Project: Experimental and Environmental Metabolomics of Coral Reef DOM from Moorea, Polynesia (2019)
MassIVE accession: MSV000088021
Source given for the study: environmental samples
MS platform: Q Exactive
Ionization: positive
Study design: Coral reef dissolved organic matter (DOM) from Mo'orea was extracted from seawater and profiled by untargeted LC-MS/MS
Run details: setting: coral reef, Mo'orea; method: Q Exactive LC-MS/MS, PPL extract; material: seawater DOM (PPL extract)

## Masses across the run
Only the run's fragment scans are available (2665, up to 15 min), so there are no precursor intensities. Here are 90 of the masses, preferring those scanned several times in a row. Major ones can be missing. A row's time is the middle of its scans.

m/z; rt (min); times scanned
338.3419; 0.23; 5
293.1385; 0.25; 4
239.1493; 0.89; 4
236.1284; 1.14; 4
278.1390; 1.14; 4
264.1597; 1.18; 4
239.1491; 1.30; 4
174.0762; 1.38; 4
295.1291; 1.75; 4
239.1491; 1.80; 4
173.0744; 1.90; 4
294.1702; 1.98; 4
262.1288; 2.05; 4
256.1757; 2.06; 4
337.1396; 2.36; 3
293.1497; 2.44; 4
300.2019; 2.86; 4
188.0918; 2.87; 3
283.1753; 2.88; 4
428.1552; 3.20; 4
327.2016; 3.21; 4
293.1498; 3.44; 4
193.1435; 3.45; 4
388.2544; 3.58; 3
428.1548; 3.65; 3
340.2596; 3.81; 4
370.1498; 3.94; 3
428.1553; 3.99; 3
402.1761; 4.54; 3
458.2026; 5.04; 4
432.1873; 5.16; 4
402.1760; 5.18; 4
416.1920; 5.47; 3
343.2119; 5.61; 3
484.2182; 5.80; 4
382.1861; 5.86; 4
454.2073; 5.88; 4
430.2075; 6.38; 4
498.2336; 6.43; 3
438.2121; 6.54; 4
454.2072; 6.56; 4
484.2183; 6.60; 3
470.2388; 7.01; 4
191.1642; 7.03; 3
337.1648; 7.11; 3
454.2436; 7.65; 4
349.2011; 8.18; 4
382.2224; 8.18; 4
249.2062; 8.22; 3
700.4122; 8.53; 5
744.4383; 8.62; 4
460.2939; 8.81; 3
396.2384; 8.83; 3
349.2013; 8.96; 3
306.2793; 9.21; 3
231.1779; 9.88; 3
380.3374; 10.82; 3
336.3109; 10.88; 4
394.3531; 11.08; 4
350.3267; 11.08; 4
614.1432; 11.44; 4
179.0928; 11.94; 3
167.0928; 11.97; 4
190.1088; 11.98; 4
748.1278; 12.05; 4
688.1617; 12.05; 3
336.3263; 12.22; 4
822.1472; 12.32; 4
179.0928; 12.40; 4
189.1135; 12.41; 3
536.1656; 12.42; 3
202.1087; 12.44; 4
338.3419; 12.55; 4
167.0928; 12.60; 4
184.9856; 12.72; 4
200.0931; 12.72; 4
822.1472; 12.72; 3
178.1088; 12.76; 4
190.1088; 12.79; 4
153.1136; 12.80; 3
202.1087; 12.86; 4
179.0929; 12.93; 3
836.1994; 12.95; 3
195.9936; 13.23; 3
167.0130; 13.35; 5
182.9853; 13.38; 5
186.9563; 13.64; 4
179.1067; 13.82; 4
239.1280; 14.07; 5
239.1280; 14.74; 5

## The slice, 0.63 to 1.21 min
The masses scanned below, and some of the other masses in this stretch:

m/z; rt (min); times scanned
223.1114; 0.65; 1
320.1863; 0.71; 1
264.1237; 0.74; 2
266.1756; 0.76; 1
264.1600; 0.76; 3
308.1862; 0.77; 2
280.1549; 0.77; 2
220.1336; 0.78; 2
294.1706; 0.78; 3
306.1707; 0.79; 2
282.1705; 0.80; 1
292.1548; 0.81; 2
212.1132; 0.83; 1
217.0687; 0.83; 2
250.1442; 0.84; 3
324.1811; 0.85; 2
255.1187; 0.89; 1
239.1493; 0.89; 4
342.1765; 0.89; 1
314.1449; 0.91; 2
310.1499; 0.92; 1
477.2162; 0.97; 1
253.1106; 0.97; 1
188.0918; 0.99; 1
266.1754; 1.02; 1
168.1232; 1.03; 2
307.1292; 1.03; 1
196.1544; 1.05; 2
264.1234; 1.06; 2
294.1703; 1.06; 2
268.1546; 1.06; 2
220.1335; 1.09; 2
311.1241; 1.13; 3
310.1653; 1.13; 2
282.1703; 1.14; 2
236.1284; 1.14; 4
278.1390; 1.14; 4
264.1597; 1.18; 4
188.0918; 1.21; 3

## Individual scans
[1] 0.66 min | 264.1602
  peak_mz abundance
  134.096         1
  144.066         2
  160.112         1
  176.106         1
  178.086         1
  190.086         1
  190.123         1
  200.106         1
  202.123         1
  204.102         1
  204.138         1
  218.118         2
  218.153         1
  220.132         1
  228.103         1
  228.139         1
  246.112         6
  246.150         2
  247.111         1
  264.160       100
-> The ion is C15H22NO3+. Estimated probability 0.95.
Assigned peaks:
134.096 = C9H12N+ (C6H10O3 lost)
144.066 = C6H10NO3+ (C9H12 lost)
160.112 = C11H14N+ (C4H8O3 lost)
176.106 = C11H14NO+ (C4H8O2 lost)
178.086 = C10H12NO2+ (C5H10O lost)
190.086 = C11H12NO2+ (C4H10O lost)
190.123 = C12H16NO+ (C3H6O2 lost)
200.106 = C13H14NO+
202.123 = C13H16NO+ (C2H6O2 lost)
204.102 = C12H14NO2+ (C3H8O lost)
204.138 = C13H18NO+ (C2H4O2 lost)
218.118 = C13H16NO2+ (C2H6O lost)
228.139 = C15H18NO+ (2 H2O lost)
246.150 = C15H20NO2+ (H2O lost)
264.160 = C15H22NO3+ (precursor)

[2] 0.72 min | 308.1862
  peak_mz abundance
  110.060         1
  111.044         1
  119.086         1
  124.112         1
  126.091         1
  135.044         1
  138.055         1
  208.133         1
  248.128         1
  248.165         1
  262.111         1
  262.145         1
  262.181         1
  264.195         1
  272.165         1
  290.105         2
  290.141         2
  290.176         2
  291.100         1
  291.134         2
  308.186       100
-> The ion is C17H26NO4+. This scan alone may not settle the call. Estimated probability 0.92.
Assigned peaks:
110.060 = C6H8NO+ (C11H18O3 lost)
111.044 = C6H7O2+ (C11H19NO2 lost)
119.086 = C9H11+ (C8H15NO4 lost)
124.112 = C8H14N+ (C9H12O4 lost)
126.091 = C7H12NO+ (C10H14O3 lost)
135.044 = C8H7O2+ (C9H19NO2 lost)
138.055 = C7H8NO2+ (C10H18O2 lost)
208.133 = C12H18NO2+ (C5H8O2 lost)
248.128 = C14H18NO3+ (C3H8O lost)
248.165 = C15H22NO2+ (C2H4O2 lost)
262.145 = C15H20NO3+ (C2H6O lost)
262.181 = C16H24NO2+ (CH2O2 lost)
272.165 = C17H22NO2+ (2 H2O lost)
290.176 = C17H24NO3+ (H2O lost)
308.186 = C17H26NO4+ (precursor)

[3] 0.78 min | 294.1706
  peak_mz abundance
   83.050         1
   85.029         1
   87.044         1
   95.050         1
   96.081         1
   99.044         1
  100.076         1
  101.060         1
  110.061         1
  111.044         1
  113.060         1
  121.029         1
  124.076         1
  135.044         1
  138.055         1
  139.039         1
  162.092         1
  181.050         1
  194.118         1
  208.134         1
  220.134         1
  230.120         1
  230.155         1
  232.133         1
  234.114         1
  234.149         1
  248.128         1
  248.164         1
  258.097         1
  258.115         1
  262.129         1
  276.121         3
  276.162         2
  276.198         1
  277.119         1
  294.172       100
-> Ion formula probably C16H24NO4+. Estimated probability 0.80.
Assigned peaks:
83.050 = C5H7O+
85.029 = C4H5O2+
87.044 = C4H7O2+
95.050 = C6H7O+ (C10H17NO3 lost)
96.081 = C6H10N+ (C10H14O4 lost)
99.044 = C5H7O2+ (C11H17NO2 lost)
100.076 = C5H10NO+ (C11H14O3 lost)
101.060 = C5H9O2+ (C11H15NO2 lost)
110.061 = C6H8NO+ (C10H16O3 lost)
111.044 = C6H7O2+ (C10H17NO2 lost)
113.060 = C6H9O2+ (C10H15NO2 lost)
121.029 = C7H5O2+ (C9H19NO2 lost)
124.076 = C7H10NO+ (C9H14O3 lost)
135.044 = C8H7O2+ (C8H17NO2 lost)
138.055 = C7H8NO2+ (C9H16O2 lost)
139.039 = C7H7O3+ (C9H17NO lost)
162.092 = C10H12NO+ (C6H12O3 lost)
181.050 = C9H9O4+ (C7H15N lost)
194.118 = C11H16NO2+ (C5H8O2 lost)
220.134 = C13H18NO2+ (C3H6O2 lost)
230.155 = C15H20NO+ (CH2O2 + H2O lost)
232.133 = C14H18NO2+ (C2H6O2 lost)
234.149 = C14H20NO2+ (C2H4O2 lost)
248.128 = C14H18NO3+ (C2H6O lost)
248.164 = C15H22NO2+ (CH2O2 lost)
294.172 = C16H24NO4+ (precursor)

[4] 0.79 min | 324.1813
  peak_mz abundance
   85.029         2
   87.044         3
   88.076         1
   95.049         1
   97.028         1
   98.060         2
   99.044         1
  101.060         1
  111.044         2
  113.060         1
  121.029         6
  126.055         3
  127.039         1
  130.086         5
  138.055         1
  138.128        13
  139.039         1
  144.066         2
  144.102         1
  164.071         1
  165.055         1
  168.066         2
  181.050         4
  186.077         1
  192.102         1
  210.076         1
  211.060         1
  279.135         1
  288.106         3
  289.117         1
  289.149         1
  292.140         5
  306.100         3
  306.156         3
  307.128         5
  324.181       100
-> Ion formula probably C17H26NO5+. This scan alone may not settle the call. Estimated probability 0.82.
Assigned peaks:
85.029 = C4H5O2+
87.044 = C4H7O2+
95.049 = C6H7O+
97.028 = C5H5O2+
99.044 = C5H7O2+
101.060 = C5H9O2+
111.044 = C6H7O2+
113.060 = C6H9O2+
121.029 = C7H5O2+
127.039 = C6H7O3+ (C11H19NO2 lost)
139.039 = C7H7O3+ (C10H19NO2 lost)
164.071 = C9H10NO2+ (C8H16O3 lost)
165.055 = C9H9O3+ (C8H17NO2 lost)
168.066 = C8H10NO3+ (C9H16O2 lost)
181.050 = C9H9O4+ (C8H17NO lost)
186.077 = C8H12NO4+ (C9H14O lost)
192.102 = C11H14NO2+ (C6H12O3 lost)
210.076 = C10H12NO4+ (C7H14O lost)
211.060 = C10H11O5+ (C7H15N lost)
324.181 = C17H26NO5+ (precursor)

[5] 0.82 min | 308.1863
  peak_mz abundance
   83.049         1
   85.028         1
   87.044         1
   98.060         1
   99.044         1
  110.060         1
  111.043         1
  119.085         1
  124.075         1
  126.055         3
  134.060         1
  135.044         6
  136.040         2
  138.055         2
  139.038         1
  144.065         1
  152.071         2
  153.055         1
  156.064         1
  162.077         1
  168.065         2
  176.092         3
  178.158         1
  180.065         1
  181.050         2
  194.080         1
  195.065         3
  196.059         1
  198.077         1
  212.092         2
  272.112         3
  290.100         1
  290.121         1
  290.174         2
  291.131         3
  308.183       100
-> Low-mass fragments fit 168.065 C8H10NO3+, 162.077 C6H12NO4+, 153.055 C8H9O3+, 152.071 C8H10NO2+, 138.055 C7H8NO2+, 126.055 C6H8NO2+, 110.060 C6H8NO+, 98.060 C5H8NO+, 87.044 C4H7O2+, 85.028 C4H5O2+, 83.049 C5H7O+. Formula: undetermined. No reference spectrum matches.

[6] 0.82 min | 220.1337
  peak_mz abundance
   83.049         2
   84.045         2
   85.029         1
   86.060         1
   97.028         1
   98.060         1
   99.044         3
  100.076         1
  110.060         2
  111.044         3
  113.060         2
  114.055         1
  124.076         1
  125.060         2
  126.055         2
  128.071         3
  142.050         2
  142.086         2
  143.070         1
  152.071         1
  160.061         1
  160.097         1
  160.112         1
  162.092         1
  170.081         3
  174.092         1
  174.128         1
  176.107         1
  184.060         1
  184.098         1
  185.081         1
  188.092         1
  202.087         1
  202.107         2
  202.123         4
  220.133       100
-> C13H18NO2+; most likely C13H17NO2 as [M+H]+. No structure assigned. Estimated probability 0.78.
Assigned peaks:
83.049 = C5H7O+ (C8H11NO lost)
84.045 = C4H6NO+ (C9H12O lost)
85.029 = C4H5O2+ (C9H13N lost)
86.060 = C4H8NO+ (C9H10O lost)
97.028 = C5H5O2+ (C8H13N lost)
98.060 = C5H8NO+ (C8H10O lost)
99.044 = C5H7O2+ (C8H11N lost)
100.076 = C5H10NO+ (C8H8O lost)
110.060 = C6H8NO+ (C7H10O lost)
111.044 = C6H7O2+ (C7H11N lost)
113.060 = C6H9O2+ (C7H9N lost)
114.055 = C5H8NO2+ (C8H10 lost)
124.076 = C7H10NO+ (C6H8O lost)
125.060 = C7H9O2+ (C6H9N lost)
126.055 = C6H8NO2+ (C7H10 lost)
128.071 = C6H10NO2+ (C7H8 lost)
142.086 = C7H12NO2+ (C6H6 lost)
152.071 = C8H10NO2+ (C5H8 lost)
160.112 = C11H14N+ (C2H4O2 lost)
162.092 = C10H12NO+ (C3H6O lost)
174.092 = C11H12NO+ (C2H6O lost)
174.128 = C12H16N+ (CH2O2 lost)
176.107 = C11H14NO+ (C2H4O lost)
202.123 = C13H16NO+ (H2O lost)
220.133 = C13H18NO2+ (precursor)

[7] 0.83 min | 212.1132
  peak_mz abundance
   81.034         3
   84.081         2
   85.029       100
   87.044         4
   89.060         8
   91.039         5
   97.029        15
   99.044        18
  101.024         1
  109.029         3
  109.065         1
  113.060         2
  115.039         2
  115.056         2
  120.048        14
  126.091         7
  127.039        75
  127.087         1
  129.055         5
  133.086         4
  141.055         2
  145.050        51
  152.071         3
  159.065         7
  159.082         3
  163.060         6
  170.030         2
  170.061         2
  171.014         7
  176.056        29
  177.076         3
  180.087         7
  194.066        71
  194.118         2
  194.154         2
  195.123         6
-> [M+NH4]+ of C7H14O6; a weak lead is Methyl beta-galactoside, COC1OC(CO)C(O)C(O)C1O or something close to it. Estimated probability 0.68. Likely class: Organooxygen compounds.
Assigned peaks:
85.029 = C4H5O2+
87.044 = C4H7O2+
89.060 = C4H9O2+ (C3H9NO4 lost)
91.039 = C3H7O3+ (C4H11NO3 lost)
97.029 = C5H5O2+
99.044 = C5H7O2+
127.039 = C6H7O3+
129.055 = C6H9O3+
145.050 = C6H9O4+
159.065 = C7H11O4+ (2 H2O + NH3 lost)
163.060 = C6H11O5+
180.087 = C6H14NO5+ (CH4O lost)

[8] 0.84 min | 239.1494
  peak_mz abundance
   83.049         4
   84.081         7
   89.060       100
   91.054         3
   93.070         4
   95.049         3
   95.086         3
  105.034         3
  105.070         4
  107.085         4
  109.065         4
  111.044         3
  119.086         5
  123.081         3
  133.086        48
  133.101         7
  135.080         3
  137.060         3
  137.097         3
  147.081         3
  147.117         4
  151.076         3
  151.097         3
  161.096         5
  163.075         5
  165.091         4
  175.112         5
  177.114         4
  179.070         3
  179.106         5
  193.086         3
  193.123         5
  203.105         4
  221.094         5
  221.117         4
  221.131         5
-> Low-mass fragments fit 133.086 C6H13O3+, 89.060 C4H9O2+, 84.081 C5H10N+. Possible markers: 133.086 (polyethylene glycol unit), 89.060 (polyethylene glycol unit). Candidate ion formulas, none certain: C10H23O6+ 0.46. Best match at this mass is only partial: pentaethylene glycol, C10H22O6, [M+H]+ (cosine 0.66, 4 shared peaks).

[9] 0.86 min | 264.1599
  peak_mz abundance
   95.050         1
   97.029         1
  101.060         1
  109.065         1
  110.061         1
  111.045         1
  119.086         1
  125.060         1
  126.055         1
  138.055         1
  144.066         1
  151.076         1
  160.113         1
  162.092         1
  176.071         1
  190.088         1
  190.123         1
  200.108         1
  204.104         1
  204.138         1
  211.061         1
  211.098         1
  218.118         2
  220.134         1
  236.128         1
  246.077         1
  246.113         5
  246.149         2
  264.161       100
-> The ion is C15H22NO3+. Estimated probability 0.94.
Assigned peaks:
95.050 = C6H7O+ (C9H15NO2 lost)
97.029 = C5H5O2+ (C10H17NO lost)
101.060 = C5H9O2+ (C10H13NO lost)
109.065 = C7H9O+ (C8H13NO2 lost)
110.061 = C6H8NO+ (C9H14O2 lost)
111.045 = C6H7O2+ (C9H15NO lost)
119.086 = C9H11+ (C6H11NO3 lost)
125.060 = C7H9O2+ (C8H13NO lost)
126.055 = C6H8NO2+ (C9H14O lost)
138.055 = C7H8NO2+ (C8H14O lost)
144.066 = C6H10NO3+ (C9H12 lost)
151.076 = C9H11O2+ (C6H11NO lost)
162.092 = C10H12NO+ (C5H10O2 lost)
176.071 = C10H10NO2+ (C5H12O lost)
190.123 = C12H16NO+ (C3H6O2 lost)
200.108 = C13H14NO+
204.138 = C13H18NO+ (C2H4O2 lost)
218.118 = C13H16NO2+ (C2H6O lost)
220.134 = C13H18NO2+ (C2H4O lost)
236.128 = C13H18NO3+ (C2H4 lost)
246.149 = C15H20NO2+ (H2O lost)
264.161 = C15H22NO3+ (precursor)

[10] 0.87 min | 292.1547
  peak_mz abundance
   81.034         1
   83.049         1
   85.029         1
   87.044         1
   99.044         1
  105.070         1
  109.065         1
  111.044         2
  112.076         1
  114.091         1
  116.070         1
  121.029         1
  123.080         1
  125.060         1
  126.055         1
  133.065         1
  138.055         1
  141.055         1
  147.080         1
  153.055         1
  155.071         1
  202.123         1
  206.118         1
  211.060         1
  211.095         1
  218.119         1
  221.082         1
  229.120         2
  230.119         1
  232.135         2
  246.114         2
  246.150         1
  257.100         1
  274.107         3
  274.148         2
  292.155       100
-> Ion formula probably C16H22NO4+. Estimated probability 0.78.
Assigned peaks:
81.034 = C5H5O+
83.049 = C5H7O+
85.029 = C4H5O2+
87.044 = C4H7O2+
99.044 = C5H7O2+ (C11H15NO2 lost)
105.070 = C8H9+ (C8H13NO4 lost)
109.065 = C7H9O+ (C9H13NO3 lost)
111.044 = C6H7O2+ (C10H15NO2 lost)
112.076 = C6H10NO+ (C10H12O3 lost)
114.091 = C6H12NO+ (C10H10O3 lost)
116.070 = C5H10NO2+ (C11H12O2 lost)
121.029 = C7H5O2+ (C9H17NO2 lost)
123.080 = C8H11O+ (C8H11NO3 lost)
125.060 = C7H9O2+ (C9H13NO2 lost)
126.055 = C6H8NO2+ (C10H14O2 lost)
133.065 = C9H9O+ (C7H13NO3 lost)
138.055 = C7H8NO2+ (C9H14O2 lost)
141.055 = C7H9O3+ (C9H13NO lost)
147.080 = C10H11O+ (C6H11NO3 lost)
153.055 = C8H9O3+ (C8H13NO lost)
155.071 = C8H11O3+ (C8H11NO lost)
202.123 = C13H16NO+ (C3H6O3 lost)
206.118 = C12H16NO2+ (C4H6O2 lost)
221.082 = C12H13O4+ (C4H9N lost)
246.150 = C15H20NO2+ (CH2O2 lost)
292.155 = C16H22NO4+ (precursor)

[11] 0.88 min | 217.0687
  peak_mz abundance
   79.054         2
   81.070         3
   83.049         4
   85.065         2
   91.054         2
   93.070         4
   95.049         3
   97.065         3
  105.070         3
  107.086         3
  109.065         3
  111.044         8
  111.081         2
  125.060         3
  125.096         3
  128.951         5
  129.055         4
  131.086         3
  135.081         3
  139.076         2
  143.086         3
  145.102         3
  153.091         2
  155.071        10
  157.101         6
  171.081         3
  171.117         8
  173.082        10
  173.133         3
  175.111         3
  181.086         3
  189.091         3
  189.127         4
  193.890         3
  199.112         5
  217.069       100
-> Appears at about the same time as scan 7, and the two masses fit one molecule, C7H14O6, as [M+NH4]+ there and [M+Na]+ here. The ion is then C7H14NaO6+.

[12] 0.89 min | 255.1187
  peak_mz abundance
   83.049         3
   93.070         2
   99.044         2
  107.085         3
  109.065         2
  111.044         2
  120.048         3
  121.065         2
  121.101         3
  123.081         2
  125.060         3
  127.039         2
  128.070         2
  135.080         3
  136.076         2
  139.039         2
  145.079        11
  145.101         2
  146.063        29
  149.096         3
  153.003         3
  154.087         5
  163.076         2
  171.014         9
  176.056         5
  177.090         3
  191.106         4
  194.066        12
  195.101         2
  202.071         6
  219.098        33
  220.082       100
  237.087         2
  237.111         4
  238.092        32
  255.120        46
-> Losses from the precursor: NH3 to 238.092, H2O + NH3 to 220.082, 2 H2O to 219.098. Formula: undetermined. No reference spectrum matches.

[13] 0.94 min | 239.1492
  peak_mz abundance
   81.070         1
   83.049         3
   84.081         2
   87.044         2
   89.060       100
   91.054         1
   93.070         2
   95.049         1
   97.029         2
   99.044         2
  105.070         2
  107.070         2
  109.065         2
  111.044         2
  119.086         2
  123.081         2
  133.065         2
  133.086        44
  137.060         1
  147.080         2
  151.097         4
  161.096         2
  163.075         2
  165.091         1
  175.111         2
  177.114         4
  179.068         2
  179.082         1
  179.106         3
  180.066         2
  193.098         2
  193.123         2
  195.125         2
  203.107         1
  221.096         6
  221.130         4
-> [M+H]+ of C10H22O6, probably pentaethylene glycol, OCCOCCOCCOCCOCCO. Estimated probability 0.81. Likely class: Organooxygen compounds.
Assigned peaks:
89.060 = C4H9O2+ (*CCOCCO)
133.086 = C6H13O3+ (*CCOCCOCCO)
Structure candidates for C10H22O6 [M+H]+, most likely first:
pentaethylene glycol, OCCOCCOCCOCCOCCO: 81%
other: 19%

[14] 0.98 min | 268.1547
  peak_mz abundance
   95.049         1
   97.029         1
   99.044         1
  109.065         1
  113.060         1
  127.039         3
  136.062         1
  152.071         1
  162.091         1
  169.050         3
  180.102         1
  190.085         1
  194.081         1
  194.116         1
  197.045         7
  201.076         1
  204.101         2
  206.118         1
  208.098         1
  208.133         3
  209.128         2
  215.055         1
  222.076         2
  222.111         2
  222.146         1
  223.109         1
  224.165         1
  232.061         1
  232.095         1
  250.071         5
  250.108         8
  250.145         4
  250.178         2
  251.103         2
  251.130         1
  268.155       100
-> Ion formula probably C14H22NO4+.

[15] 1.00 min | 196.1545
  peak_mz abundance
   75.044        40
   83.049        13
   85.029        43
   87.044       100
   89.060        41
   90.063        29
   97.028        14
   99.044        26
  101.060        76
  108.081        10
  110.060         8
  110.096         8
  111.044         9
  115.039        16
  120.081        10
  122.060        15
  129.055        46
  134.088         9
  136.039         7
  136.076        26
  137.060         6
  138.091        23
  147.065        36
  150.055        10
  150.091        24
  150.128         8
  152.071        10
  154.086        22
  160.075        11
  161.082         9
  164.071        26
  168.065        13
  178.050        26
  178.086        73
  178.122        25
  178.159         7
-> Ion formula probably C8H22NO4+.

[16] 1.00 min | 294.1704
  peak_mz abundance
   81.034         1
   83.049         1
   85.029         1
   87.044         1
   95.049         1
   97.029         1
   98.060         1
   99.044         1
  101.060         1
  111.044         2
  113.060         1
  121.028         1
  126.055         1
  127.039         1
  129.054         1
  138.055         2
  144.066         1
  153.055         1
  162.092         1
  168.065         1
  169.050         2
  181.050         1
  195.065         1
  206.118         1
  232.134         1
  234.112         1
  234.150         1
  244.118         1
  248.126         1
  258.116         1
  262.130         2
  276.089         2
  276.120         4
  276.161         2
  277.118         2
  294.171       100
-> Ion formula probably C16H24NO4+. Estimated probability 0.76.
Assigned peaks:
81.034 = C5H5O+
83.049 = C5H7O+
85.029 = C4H5O2+
87.044 = C4H7O2+
95.049 = C6H7O+ (C10H17NO3 lost)
97.029 = C5H5O2+ (C11H19NO2 lost)
98.060 = C5H8NO+ (C11H16O3 lost)
99.044 = C5H7O2+ (C11H17NO2 lost)
101.060 = C5H9O2+ (C11H15NO2 lost)
111.044 = C6H7O2+ (C10H17NO2 lost)
113.060 = C6H9O2+ (C10H15NO2 lost)
121.028 = C7H5O2+ (C9H19NO2 lost)
126.055 = C6H8NO2+ (C10H16O2 lost)
127.039 = C6H7O3+ (C10H17NO lost)
129.054 = C6H9O3+ (C10H15NO lost)
138.055 = C7H8NO2+ (C9H16O2 lost)
144.066 = C6H10NO3+ (C10H14O lost)
153.055 = C8H9O3+ (C8H15NO lost)
162.092 = C10H12NO+ (C6H12O3 lost)
168.065 = C8H10NO3+ (C8H14O lost)
169.050 = C8H9O4+ (C8H15N lost)
181.050 = C9H9O4+ (C7H15N lost)
195.065 = C10H11O4+ (C6H13N lost)
206.118 = C12H16NO2+ (C4H8O2 lost)
232.134 = C14H18NO2+ (C2H6O2 lost)
234.112 = C13H16NO3+ (C3H8O lost)
234.150 = C14H20NO2+ (C2H4O2 lost)
294.171 = C16H24NO4+ (precursor)

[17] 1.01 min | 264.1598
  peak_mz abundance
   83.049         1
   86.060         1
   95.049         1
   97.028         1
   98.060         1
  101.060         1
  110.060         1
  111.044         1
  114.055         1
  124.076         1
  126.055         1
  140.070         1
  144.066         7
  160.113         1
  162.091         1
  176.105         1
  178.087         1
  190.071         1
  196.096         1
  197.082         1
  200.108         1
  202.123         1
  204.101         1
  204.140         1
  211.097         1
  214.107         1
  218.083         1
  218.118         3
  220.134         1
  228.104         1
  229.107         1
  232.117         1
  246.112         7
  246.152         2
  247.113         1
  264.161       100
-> Ion formula probably C15H22NO3+. Estimated probability 0.65.
Assigned peaks:
83.049 = C5H7O+ (C10H15NO2 lost)
86.060 = C4H8NO+ (C11H14O2 lost)
95.049 = C6H7O+ (C9H15NO2 lost)
97.028 = C5H5O2+ (C10H17NO lost)
98.060 = C5H8NO+ (C10H14O2 lost)
101.060 = C5H9O2+ (C10H13NO lost)
110.060 = C6H8NO+ (C9H14O2 lost)
111.044 = C6H7O2+ (C9H15NO lost)
114.055 = C5H8NO2+ (C10H14O lost)
124.076 = C7H10NO+ (C8H12O2 lost)
126.055 = C6H8NO2+ (C9H14O lost)
140.070 = C7H10NO2+ (C8H12O lost)
144.066 = C6H10NO3+ (C9H12 lost)
160.113 = C11H14N+ (C4H8O3 lost)
162.091 = C10H12NO+ (C5H10O2 lost)
178.087 = C10H12NO2+ (C5H10O lost)
196.096 = C10H14NO3+ (C5H8 lost)
200.108 = C13H14NO+
202.123 = C13H16NO+ (C2H6O2 lost)
204.101 = C12H14NO2+ (C3H8O lost)
218.118 = C13H16NO2+ (C2H6O lost)
264.161 = C15H22NO3+ (precursor)

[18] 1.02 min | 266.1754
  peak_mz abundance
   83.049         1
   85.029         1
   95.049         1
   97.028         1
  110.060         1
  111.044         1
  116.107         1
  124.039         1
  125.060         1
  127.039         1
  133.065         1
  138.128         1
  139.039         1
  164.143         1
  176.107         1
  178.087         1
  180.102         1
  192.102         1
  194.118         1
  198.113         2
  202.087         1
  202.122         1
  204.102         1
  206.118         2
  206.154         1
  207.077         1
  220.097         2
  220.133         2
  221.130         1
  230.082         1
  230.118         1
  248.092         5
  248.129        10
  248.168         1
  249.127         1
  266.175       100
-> The ion is C15H24NO3+. This scan alone may not settle the call.

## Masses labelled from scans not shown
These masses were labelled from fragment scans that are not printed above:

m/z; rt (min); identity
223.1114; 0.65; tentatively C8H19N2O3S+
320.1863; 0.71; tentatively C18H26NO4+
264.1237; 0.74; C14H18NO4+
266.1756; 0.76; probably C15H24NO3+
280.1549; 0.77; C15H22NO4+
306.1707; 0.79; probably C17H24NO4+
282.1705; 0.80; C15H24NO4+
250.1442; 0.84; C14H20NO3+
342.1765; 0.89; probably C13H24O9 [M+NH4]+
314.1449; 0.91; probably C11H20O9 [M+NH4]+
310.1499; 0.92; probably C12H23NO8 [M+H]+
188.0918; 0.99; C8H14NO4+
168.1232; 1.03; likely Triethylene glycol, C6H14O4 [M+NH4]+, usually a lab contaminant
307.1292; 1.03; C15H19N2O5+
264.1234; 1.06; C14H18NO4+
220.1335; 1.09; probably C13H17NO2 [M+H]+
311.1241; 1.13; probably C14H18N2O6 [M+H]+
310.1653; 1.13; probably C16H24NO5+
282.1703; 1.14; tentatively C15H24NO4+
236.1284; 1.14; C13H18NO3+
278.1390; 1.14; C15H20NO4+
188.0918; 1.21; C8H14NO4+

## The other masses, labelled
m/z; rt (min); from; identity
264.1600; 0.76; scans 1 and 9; C15H22NO3+
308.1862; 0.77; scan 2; probably C17H26NO4+
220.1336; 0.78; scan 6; probably C13H17NO2 [M+H]+
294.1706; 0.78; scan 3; tentatively C16H24NO4+
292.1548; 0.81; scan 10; tentatively C16H22NO4+
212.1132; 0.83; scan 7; tentatively Methyl beta-galactoside or an isomer, C7H14O6 [M+NH4]+
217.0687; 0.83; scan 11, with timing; probably [M+Na]+ of the molecule that gives 212.1132 (tentatively Methyl beta-galactoside or an isomer)
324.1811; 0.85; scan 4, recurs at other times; tentatively C17H26NO5+ (perhaps background, or a peak's tail)
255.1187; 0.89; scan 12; no label
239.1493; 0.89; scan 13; likely pentaethylene glycol, C10H22O6 [M+H]+, usually a lab contaminant
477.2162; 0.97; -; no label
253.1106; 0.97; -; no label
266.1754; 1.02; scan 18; probably C15H24NO3+
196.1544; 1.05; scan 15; tentatively C8H22NO4+
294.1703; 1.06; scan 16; tentatively C16H24NO4+
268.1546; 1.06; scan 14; tentatively C14H22NO4+
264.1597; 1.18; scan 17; tentatively C15H22NO3+

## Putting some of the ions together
- At 0.83 min, 2 masses probably come from one molecule, tentatively Methyl beta-galactoside or an isomer (C7H14O6): 212.1132 [M+NH4]+ and 217.0687 [M+Na]+.